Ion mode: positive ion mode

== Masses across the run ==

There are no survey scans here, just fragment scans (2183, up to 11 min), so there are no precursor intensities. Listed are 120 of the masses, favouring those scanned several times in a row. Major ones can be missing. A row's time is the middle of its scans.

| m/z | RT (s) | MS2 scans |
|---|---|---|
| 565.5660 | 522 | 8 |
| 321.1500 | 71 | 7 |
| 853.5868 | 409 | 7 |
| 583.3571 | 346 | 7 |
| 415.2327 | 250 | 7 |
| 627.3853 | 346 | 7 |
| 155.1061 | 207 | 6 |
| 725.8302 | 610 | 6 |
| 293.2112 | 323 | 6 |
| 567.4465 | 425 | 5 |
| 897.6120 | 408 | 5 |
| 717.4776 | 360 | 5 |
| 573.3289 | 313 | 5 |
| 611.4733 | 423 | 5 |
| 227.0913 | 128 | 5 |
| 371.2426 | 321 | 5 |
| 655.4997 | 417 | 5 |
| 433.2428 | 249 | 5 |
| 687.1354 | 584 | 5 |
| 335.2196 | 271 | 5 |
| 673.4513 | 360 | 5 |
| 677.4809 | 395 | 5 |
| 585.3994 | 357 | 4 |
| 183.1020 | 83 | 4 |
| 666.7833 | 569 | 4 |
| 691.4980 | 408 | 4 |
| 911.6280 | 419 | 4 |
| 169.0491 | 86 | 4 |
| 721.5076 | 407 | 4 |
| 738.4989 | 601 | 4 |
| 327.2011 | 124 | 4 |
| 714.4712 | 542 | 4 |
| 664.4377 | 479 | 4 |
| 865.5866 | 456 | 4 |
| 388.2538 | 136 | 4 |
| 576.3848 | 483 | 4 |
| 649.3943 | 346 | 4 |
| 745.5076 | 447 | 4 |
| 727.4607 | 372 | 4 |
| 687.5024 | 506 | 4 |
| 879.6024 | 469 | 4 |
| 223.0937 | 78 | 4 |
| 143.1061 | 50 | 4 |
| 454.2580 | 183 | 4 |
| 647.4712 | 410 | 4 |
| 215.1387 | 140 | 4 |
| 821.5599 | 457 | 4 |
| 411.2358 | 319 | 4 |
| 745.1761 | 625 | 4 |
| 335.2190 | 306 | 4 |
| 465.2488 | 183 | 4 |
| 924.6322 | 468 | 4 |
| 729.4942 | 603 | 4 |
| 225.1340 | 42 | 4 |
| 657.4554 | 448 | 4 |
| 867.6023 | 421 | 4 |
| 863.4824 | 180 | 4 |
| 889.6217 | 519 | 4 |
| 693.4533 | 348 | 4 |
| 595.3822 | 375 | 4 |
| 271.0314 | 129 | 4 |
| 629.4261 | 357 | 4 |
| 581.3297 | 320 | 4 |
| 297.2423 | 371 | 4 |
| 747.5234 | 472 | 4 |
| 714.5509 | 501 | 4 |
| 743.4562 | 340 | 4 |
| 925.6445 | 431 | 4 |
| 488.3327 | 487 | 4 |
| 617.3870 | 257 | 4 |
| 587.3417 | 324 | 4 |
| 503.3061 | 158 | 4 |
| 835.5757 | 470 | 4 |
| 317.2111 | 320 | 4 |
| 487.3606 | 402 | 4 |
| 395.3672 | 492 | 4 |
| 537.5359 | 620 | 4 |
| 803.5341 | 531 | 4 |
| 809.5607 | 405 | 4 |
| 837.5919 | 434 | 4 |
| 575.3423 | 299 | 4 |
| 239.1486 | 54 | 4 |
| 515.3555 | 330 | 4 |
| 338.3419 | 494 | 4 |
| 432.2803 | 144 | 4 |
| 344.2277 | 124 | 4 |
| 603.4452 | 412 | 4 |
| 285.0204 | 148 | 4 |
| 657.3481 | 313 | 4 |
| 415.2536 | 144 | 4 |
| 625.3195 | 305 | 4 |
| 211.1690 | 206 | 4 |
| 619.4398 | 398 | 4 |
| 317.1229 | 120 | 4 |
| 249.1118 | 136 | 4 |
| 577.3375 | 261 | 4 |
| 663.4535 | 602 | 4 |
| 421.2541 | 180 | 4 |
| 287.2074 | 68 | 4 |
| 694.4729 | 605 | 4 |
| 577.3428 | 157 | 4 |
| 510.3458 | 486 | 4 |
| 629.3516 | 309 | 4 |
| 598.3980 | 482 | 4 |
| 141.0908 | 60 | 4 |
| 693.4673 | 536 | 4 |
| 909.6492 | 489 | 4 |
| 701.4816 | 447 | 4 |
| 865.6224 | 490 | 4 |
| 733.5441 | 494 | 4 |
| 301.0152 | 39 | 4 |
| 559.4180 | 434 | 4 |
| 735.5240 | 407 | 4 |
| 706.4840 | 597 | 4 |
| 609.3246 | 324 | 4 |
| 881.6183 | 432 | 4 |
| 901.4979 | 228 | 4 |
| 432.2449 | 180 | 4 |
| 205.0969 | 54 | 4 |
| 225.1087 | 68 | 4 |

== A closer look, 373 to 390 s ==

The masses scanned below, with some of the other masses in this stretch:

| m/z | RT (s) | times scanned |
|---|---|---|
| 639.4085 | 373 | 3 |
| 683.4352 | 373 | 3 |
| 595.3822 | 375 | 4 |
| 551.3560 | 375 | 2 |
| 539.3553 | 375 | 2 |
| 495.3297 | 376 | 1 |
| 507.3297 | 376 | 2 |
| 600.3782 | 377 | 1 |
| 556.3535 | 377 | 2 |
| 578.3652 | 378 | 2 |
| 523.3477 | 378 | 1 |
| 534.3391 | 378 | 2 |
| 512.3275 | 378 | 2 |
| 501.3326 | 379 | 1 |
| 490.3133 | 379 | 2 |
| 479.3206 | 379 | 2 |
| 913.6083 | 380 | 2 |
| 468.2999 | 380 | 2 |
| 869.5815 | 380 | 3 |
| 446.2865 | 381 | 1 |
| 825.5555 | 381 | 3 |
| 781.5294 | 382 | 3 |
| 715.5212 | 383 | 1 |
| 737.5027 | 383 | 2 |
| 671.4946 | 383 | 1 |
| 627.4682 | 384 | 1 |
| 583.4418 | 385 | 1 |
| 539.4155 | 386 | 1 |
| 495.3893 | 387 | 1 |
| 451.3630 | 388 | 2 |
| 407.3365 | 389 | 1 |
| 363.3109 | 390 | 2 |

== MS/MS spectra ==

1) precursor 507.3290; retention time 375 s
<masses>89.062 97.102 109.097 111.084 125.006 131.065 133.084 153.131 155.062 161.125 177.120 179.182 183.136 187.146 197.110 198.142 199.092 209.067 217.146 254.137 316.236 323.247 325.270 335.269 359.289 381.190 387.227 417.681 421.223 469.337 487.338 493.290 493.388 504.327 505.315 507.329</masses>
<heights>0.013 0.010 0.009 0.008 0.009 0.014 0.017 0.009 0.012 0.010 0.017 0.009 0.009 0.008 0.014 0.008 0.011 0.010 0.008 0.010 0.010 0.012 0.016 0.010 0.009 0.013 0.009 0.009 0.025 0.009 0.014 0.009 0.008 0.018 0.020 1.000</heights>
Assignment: Ion formula probably C29H47O7+. This scan alone may not settle the call.

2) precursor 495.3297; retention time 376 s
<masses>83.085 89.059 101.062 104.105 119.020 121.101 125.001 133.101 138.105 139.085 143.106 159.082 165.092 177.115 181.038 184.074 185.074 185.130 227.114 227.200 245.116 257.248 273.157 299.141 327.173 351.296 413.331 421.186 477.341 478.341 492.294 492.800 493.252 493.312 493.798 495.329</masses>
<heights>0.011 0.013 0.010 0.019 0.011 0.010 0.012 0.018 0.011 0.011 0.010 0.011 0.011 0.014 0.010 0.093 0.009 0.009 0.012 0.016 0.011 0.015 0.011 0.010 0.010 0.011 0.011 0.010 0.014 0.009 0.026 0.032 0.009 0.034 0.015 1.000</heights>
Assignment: By mass alone: 143.106 C8H15O2+, 133.101 C10H13+, 121.101 C9H13+, 89.059 C4H9O2+, 83.085 C6H11+. Formula: undetermined. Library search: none.

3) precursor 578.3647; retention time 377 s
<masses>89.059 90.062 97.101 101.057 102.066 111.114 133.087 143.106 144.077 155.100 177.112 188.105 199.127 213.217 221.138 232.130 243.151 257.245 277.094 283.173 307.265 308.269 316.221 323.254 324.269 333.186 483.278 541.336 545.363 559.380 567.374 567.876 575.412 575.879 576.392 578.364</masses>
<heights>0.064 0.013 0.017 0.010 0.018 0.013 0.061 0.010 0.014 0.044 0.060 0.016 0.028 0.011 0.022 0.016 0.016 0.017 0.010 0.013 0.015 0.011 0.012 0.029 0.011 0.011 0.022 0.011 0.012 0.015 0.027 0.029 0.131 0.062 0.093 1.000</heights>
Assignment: By mass alone: 143.106 C8H15O2+, 97.101 C7H13+, 89.059 C4H9O2+. Formula: undetermined. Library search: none.

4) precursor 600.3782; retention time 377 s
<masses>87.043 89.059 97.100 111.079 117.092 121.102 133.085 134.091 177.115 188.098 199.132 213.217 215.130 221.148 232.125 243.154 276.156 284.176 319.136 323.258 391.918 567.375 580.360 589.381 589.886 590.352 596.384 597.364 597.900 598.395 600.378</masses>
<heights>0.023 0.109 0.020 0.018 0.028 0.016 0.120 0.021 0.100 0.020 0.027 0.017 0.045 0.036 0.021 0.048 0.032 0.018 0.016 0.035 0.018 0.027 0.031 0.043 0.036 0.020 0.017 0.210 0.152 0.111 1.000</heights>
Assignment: By mass alone: 89.059 C4H9O2+, 87.043 C4H7O2+. Formula: undetermined. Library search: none.

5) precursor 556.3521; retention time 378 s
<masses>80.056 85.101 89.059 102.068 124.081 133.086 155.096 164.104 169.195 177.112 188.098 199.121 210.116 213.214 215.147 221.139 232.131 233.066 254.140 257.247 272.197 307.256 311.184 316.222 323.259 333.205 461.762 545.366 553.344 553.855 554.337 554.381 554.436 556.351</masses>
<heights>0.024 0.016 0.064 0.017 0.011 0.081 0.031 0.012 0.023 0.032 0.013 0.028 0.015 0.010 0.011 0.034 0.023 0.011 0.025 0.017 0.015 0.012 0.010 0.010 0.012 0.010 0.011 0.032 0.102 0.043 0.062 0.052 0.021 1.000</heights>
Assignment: By mass alone: 169.195 C12H25+, 133.086 C6H13O3+, 89.059 C4H9O2+, 85.101 C6H13+. Formula: undetermined. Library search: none.

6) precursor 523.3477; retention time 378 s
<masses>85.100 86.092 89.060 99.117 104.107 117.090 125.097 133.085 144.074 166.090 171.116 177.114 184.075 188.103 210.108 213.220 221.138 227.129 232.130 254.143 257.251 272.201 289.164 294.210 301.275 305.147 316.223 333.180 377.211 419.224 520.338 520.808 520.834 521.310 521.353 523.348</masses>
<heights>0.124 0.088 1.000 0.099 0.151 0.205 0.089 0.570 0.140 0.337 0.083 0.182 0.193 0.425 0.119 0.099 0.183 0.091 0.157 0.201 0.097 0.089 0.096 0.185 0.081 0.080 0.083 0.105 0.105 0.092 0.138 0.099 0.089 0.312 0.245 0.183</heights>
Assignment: By mass alone: 171.116 C13H15+, 104.107 C5H14NO+, 99.117 C7H15+, 89.060 C4H9O2+. Formula: undetermined. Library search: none.

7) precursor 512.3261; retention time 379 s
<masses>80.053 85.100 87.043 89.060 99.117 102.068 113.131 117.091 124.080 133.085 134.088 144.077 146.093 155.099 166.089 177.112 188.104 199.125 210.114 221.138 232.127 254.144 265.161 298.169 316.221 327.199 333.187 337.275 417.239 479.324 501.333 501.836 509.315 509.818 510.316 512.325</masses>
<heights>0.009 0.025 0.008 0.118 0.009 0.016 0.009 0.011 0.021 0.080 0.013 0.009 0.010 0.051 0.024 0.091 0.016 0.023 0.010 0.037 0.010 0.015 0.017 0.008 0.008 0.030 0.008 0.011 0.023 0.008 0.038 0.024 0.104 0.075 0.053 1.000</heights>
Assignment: By mass alone: 117.091 C6H13O2+, 99.117 C7H15+, 89.060 C4H9O2+, 87.043 C4H7O2+, 85.100 C6H13+. Formula: undetermined. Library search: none.

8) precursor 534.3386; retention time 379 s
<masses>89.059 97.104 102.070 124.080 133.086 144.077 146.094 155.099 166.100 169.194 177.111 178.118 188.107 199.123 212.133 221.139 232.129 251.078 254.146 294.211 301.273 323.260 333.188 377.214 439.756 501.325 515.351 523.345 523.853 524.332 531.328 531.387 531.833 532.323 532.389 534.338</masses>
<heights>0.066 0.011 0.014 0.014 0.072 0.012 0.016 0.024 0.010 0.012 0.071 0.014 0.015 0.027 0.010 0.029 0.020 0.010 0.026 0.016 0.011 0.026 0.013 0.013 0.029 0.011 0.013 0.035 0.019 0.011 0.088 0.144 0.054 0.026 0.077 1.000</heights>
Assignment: By mass alone: 169.194 C12H25+, 133.086 C6H13O3+, 89.059 C4H9O2+. Formula: undetermined. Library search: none.

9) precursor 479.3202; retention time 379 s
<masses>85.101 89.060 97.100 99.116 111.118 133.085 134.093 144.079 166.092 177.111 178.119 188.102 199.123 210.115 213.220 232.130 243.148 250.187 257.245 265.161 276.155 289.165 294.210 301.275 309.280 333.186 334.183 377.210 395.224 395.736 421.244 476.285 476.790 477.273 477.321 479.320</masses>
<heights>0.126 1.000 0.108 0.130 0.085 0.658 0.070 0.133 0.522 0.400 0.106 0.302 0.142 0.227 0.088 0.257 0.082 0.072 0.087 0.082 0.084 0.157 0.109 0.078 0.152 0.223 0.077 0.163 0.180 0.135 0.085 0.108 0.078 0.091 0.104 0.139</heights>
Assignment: By mass alone: 99.116 C7H15+, 89.060 C4H9O2+, 85.101 C6H13+. Formula: undetermined. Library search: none.

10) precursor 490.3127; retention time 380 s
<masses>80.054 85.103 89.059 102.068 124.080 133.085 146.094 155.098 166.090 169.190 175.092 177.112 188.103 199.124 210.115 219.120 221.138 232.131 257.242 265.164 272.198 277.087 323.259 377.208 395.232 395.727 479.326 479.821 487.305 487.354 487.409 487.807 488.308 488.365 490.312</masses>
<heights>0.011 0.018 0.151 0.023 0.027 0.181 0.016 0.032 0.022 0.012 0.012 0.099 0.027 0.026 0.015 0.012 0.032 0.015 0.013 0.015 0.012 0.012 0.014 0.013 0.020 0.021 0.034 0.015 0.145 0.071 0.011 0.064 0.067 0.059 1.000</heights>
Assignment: By mass alone: 133.085 C6H13O3+, 89.059 C4H9O2+. Formula: undetermined. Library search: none.

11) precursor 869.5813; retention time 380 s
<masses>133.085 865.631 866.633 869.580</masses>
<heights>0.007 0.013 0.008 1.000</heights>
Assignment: Ion formula probably C42H86NaO16+. Another ion of the same compound would help confirm this.

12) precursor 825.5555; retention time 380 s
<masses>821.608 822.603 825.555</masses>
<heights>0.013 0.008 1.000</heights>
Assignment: Ion formula probably C40H82NaO15+. Another ion of the same compound would help confirm this.

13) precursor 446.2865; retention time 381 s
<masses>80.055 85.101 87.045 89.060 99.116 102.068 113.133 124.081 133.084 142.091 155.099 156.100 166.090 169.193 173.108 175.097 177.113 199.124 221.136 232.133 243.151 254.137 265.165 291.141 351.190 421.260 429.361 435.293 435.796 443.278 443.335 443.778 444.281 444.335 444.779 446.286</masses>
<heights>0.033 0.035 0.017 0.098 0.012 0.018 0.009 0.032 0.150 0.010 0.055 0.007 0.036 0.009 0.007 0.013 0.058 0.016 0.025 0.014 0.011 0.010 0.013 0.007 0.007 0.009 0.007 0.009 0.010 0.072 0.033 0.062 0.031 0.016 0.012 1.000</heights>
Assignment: By mass alone: 99.116 C7H15+, 89.060 C4H9O2+, 85.101 C6H13+. Formula: undetermined. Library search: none.

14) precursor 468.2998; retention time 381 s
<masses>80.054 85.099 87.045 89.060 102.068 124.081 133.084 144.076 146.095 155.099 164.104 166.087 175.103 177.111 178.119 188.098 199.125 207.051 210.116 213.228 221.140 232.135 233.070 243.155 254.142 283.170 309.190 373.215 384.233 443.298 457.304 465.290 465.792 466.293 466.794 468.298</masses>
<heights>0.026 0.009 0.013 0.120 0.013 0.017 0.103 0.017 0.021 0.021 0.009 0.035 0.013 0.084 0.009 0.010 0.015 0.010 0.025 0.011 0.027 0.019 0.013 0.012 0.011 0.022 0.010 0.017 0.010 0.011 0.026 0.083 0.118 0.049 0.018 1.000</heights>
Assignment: By mass alone: 144.076 C5H10N3O2+, 89.060 C4H9O2+. Formula: undetermined. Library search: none.

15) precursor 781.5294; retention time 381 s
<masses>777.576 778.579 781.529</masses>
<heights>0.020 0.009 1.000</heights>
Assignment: Ion formula probably C38H78NaO14+. Another ion of the same compound would help confirm this.

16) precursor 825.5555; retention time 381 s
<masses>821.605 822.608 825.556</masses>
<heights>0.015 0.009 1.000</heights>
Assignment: Ion formula probably C40H82NaO15+. Another ion of the same compound would help confirm this.

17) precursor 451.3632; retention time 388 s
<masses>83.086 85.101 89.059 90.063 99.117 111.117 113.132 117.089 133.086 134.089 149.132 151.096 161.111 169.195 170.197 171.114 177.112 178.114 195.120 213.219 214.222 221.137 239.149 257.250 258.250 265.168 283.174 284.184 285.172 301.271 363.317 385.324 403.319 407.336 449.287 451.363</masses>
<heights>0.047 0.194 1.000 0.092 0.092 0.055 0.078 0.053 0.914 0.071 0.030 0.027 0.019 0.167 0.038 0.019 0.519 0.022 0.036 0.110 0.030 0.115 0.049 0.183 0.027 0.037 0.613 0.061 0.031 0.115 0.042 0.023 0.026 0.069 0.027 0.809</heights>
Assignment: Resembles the [M+H]+ spectrum of Laureth-5 (CCCCCCCCCCCCOCCOCCOCCOCCOCCO, m/z 407.3367); the precursor differs by +C2H4O. Ion C24H51O7+, neutral C24H50O7. Treat the relationship as a lead only.
Fragment ions: 451.363 precursor; 407.336 C22H47O6+ (C2H4O lost); 283.174 C12H27O7+; 239.149 C10H23O6+; 169.195 C12H25+; 151.096 C6H15O4+; 113.132 C8H17+; 111.117 C8H15+; 99.117 C7H15+; 85.101 C6H13+

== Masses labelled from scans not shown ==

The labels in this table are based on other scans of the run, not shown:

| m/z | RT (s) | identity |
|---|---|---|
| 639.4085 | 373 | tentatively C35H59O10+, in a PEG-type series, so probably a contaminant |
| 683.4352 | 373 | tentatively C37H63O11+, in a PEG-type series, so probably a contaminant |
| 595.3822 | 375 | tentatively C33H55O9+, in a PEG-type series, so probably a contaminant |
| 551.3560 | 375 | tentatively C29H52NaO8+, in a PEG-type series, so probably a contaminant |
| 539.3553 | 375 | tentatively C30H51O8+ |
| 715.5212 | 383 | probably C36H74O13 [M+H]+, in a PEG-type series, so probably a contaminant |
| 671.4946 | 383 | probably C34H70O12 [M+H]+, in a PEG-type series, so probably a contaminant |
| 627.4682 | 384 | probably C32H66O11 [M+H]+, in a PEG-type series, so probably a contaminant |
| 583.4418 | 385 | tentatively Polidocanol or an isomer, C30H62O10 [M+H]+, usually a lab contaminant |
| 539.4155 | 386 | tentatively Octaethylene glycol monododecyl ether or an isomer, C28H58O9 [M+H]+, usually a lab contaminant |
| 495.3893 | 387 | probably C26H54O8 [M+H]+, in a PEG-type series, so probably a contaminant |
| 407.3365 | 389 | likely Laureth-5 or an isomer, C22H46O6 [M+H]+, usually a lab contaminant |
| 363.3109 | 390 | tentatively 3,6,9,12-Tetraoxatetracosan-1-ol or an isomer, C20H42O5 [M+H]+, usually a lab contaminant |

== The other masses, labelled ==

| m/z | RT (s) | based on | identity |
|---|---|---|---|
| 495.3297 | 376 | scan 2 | unknown |
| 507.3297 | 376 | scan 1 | tentatively C29H47O7+, in a PEG-type series, so probably a contaminant |
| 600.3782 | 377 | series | probably an ethoxylated polymer, one of a series with steps of C2H4O |
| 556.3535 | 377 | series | probably an ethoxylated polymer, one of a series with steps of C2H4O |
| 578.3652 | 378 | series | probably an ethoxylated polymer, one of a series with steps of C2H4O |
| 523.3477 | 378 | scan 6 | unknown |
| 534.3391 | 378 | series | probably an ethoxylated polymer, one of a series with steps of C2H4O |
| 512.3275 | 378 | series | probably an ethoxylated polymer, one of a series with steps of C2H4O |
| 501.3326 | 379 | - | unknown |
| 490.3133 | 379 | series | probably an ethoxylated polymer, one of a series with steps of C2H4O |
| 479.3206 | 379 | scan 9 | unknown |
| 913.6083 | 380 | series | probably an ethoxylated polymer, one of a series with steps of C2H4O |
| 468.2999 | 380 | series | probably an ethoxylated polymer, one of a series with steps of C2H4O |
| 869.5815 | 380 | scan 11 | tentatively C42H86NaO16+, in a PEG-type series, so probably a contaminant |
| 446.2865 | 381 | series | probably an ethoxylated polymer, one of a series with steps of C2H4O |
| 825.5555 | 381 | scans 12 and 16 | tentatively C40H82NaO15+, in a PEG-type series, so probably a contaminant |
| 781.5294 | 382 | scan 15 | tentatively C38H78NaO14+, in a PEG-type series, so probably a contaminant |
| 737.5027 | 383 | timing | probably [M+Na]+ of the molecule that gives 715.5212 (C36H74O13), in a PEG-type series, so probably a contaminant |
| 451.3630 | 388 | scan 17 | probably C24H50O7 [M+H]+, in a PEG-type series, so probably a contaminant |

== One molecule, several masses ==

- At 383 s, 2 masses probably come from one molecule, C36H74O13, in a PEG-type series, so probably a contaminant: 715.5212 [M+H]+ and 737.5027 [M+Na]+.